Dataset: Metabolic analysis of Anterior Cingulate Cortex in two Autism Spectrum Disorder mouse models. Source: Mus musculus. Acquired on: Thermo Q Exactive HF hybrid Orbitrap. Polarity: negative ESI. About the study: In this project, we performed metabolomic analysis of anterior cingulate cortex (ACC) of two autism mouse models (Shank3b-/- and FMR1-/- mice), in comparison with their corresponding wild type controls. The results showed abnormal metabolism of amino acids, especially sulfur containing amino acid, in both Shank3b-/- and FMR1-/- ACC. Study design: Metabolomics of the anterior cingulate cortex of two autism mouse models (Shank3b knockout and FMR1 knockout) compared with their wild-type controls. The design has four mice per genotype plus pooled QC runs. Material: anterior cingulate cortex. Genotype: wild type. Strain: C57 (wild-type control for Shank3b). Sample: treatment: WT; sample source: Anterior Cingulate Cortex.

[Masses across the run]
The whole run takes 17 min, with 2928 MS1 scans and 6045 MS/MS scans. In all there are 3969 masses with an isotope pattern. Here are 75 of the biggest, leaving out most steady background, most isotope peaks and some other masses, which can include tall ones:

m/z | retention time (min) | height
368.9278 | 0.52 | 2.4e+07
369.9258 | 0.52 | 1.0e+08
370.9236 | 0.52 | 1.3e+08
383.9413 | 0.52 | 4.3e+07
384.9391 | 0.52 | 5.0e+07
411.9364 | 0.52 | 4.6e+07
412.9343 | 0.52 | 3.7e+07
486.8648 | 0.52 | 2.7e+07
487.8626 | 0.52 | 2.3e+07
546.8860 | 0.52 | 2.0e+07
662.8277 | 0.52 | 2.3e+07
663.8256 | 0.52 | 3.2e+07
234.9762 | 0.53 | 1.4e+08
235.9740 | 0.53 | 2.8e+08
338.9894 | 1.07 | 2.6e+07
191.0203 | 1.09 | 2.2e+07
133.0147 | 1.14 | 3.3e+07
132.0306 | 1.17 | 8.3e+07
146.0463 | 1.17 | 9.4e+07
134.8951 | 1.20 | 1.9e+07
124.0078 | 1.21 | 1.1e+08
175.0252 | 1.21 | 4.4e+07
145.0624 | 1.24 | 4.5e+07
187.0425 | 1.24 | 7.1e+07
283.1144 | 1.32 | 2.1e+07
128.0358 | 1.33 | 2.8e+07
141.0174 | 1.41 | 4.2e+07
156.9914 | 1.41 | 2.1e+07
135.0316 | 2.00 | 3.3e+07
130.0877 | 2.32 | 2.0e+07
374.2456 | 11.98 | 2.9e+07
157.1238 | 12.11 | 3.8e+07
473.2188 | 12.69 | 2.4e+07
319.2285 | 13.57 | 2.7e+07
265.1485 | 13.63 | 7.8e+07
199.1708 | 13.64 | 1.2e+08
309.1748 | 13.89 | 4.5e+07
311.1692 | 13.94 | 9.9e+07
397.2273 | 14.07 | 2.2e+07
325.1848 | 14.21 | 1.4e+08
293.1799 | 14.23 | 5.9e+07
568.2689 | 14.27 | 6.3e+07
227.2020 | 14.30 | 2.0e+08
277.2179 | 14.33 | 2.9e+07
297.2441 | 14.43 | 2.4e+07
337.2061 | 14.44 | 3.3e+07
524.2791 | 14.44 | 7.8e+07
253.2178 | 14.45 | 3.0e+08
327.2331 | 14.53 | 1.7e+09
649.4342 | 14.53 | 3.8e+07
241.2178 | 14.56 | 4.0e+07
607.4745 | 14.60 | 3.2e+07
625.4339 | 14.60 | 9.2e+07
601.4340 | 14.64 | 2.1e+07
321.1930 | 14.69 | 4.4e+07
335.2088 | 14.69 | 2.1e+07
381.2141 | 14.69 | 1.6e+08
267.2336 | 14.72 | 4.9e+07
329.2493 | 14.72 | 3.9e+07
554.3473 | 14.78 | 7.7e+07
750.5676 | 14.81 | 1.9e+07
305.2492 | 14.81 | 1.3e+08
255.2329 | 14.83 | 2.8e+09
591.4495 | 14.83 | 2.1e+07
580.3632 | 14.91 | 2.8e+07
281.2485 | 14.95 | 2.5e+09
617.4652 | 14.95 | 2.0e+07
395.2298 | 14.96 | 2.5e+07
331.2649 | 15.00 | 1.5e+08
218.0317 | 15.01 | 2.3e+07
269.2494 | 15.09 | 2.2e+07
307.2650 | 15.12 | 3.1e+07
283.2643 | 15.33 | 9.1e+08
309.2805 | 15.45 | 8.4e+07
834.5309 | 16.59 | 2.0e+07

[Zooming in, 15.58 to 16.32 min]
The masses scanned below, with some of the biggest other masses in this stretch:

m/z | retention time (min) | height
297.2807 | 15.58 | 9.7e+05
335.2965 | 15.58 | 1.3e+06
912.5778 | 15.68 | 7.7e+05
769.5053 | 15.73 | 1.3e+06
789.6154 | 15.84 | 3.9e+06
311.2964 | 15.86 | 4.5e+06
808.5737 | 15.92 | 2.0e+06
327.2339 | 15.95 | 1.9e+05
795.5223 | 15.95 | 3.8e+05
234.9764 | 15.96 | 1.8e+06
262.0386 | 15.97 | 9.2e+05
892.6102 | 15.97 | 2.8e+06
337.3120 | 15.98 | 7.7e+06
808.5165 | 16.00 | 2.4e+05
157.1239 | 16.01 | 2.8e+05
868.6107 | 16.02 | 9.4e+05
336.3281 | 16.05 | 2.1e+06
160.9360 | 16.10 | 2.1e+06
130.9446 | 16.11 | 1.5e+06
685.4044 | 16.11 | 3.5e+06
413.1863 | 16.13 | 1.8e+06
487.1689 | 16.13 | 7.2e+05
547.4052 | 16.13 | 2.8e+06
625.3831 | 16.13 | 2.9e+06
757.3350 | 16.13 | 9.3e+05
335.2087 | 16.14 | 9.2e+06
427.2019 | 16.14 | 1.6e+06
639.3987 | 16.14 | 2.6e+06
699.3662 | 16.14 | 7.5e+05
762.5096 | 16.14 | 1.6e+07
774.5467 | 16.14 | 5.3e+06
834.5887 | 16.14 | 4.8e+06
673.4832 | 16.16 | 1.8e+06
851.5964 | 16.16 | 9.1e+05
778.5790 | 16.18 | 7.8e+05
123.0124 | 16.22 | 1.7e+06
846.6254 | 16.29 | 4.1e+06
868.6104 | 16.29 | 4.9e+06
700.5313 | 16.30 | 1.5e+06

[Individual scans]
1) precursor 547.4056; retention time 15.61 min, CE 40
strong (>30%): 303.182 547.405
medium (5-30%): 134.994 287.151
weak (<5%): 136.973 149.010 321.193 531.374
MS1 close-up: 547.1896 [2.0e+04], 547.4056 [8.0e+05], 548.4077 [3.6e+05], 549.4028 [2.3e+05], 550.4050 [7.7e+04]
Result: Ranked ion formulas (unconfirmed): C30H59O6S-, score 0.82. If C30H59O6S-: peaks explained: 303.182 C15H27O6-, 287.151 C14H23O6-, 134.994 C3H3O6-. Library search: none.

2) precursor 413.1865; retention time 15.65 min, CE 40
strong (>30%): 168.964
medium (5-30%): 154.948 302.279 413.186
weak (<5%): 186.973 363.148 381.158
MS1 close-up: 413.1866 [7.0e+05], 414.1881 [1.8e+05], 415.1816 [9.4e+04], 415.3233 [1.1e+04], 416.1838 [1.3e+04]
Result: Ranked ion formulas (unconfirmed): C17H33O9S-, score 0.09. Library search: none.

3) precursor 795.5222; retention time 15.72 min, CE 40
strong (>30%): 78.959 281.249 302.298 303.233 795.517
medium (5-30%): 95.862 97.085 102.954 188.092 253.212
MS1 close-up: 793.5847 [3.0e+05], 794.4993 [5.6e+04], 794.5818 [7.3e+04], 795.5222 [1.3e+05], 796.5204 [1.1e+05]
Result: Ion formula probably C44H76O10P-.
Peak assignments:
  78.959 O3P-
  281.249 C18H33O2-
  302.298 C22H38-•
  795.517 precursor

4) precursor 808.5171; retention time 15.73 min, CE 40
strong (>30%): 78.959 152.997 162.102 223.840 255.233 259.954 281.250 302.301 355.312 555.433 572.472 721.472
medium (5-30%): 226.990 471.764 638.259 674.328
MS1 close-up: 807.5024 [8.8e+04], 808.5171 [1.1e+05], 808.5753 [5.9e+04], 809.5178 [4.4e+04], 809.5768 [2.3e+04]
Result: Ion formula probably C44H75NO10P-. This ion alone may not settle the call.

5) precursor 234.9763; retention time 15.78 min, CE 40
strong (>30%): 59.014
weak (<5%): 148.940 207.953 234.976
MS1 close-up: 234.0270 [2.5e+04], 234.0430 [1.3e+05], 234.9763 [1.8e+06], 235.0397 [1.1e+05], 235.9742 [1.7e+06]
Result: Ranked ion formulas (unconfirmed): C6H4ClN2O6-, score 0.12. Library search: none.

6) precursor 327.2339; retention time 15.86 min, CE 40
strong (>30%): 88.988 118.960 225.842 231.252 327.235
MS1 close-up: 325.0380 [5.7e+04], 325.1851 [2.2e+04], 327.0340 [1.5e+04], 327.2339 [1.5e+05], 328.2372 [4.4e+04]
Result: Ion formula probably C22H31O2-. Possibly formed in the source. Some main peaks are unassigned, so the spectrum may be mixed.

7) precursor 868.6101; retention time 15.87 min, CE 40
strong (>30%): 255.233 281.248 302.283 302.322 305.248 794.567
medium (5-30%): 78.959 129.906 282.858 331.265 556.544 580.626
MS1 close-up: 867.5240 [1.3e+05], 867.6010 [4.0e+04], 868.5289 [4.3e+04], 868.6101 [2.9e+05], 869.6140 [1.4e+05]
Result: A weak lead: PC 38:4, C46H84NO8P, [M+CH3COO]-.

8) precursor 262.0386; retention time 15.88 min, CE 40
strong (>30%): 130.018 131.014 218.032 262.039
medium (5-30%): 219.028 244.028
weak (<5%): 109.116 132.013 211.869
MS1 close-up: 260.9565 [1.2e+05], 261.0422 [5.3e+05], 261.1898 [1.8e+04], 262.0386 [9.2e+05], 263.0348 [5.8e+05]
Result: Likely metal adduct ion. Confidence 0.60.

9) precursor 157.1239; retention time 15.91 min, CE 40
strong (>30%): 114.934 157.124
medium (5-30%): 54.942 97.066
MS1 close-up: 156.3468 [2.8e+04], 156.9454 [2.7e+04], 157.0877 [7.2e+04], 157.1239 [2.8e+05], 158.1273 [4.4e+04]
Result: Ion formula C9H17O2-; adduct and structure open.

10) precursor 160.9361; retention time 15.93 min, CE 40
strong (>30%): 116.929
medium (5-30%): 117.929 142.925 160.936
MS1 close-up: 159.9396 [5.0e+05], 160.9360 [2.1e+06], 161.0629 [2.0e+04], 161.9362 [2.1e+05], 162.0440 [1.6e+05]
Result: Likely inorganic or metal-containing ion. Confidence 0.80.

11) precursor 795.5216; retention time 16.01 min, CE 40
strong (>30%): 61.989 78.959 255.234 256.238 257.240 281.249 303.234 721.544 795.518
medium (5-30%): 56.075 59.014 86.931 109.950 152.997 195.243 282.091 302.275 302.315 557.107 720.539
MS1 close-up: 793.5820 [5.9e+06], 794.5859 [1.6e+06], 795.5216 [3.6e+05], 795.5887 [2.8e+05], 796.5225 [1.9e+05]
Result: Level 3: PG 18:1_20:4 | C44H77O10P | [M-H]-. Double-bond positions are not determined.
Peak assignments:
  59.014 C2H3O2-
  78.959 O3P-
  152.997 C3H6O5P-
  255.234 C16H31O2-
  281.249 C18H33O2-
  282.091 C17H14O4-•
  303.234 C20H31O2-
  795.518 precursor

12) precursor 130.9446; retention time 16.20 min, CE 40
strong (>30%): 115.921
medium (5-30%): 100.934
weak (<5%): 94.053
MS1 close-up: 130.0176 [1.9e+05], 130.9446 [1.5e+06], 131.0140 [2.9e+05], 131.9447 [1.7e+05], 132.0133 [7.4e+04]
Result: Likely inorganic or metal-containing ion. A better scan would help confirm this. Confidence 0.78.

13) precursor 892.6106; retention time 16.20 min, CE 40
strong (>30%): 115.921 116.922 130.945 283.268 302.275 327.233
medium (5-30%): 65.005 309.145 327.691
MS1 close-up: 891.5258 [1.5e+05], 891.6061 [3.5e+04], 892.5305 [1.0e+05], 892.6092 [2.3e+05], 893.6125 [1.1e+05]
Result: Ion formula C50H87NO10P-; adduct and structure open. A better scan would help confirm this. Some main peaks are unassigned, so the spectrum may be mixed.

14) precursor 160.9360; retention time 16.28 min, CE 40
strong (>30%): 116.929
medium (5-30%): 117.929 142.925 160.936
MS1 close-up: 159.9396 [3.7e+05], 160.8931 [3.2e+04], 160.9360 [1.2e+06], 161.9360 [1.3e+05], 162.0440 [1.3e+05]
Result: Likely inorganic or metal-containing ion. Confidence 0.80.

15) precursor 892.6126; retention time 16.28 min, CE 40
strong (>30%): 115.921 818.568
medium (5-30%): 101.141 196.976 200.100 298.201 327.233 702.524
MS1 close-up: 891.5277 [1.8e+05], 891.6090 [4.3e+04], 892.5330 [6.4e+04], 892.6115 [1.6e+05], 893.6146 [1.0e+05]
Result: Ion formula probably C50H87NO10P-. A better scan would help confirm this. Some main peaks are unassigned, so the spectrum may be mixed.

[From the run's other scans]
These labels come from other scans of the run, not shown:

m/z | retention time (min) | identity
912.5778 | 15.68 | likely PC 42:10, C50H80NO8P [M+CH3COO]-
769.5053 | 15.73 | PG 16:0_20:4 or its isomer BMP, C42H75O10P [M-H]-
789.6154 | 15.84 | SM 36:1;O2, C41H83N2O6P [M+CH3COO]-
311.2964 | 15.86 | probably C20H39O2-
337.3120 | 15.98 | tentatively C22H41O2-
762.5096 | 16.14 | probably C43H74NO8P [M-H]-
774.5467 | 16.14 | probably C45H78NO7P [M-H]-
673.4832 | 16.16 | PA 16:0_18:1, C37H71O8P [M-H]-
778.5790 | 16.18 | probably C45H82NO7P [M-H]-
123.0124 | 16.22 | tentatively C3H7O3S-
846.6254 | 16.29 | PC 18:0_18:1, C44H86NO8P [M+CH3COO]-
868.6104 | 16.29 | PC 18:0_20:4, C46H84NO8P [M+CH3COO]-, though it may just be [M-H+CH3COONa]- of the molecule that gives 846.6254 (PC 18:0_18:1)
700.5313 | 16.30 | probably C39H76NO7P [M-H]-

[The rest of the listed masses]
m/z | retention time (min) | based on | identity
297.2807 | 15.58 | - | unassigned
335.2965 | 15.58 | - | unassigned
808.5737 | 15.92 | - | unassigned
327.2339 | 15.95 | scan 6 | tentatively C22H31O2- (the spectrum may be mixed)
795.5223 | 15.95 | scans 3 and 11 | PG 18:1_20:4 or its isomer BMP, C44H77O10P [M-H]-
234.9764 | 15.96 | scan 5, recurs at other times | unassigned (perhaps background, or a peak's tail)
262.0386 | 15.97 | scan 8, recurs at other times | probably a metal adduct ion (perhaps background, or a peak's tail)
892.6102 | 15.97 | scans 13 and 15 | probably C50H87NO10P- (the spectrum may be mixed)
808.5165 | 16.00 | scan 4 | tentatively C44H75NO10P-
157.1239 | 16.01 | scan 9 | probably C9H17O2-
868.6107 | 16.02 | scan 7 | tentatively PC 38:4, C46H84NO8P [M+CH3COO]-
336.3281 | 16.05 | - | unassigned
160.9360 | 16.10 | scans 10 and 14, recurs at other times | probably an inorganic or metal-containing ion (perhaps background, or a peak's tail)
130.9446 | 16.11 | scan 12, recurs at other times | probably an inorganic or metal-containing ion (perhaps background, or a peak's tail)
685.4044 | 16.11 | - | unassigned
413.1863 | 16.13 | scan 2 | unassigned
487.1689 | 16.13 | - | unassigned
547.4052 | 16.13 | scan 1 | unassigned
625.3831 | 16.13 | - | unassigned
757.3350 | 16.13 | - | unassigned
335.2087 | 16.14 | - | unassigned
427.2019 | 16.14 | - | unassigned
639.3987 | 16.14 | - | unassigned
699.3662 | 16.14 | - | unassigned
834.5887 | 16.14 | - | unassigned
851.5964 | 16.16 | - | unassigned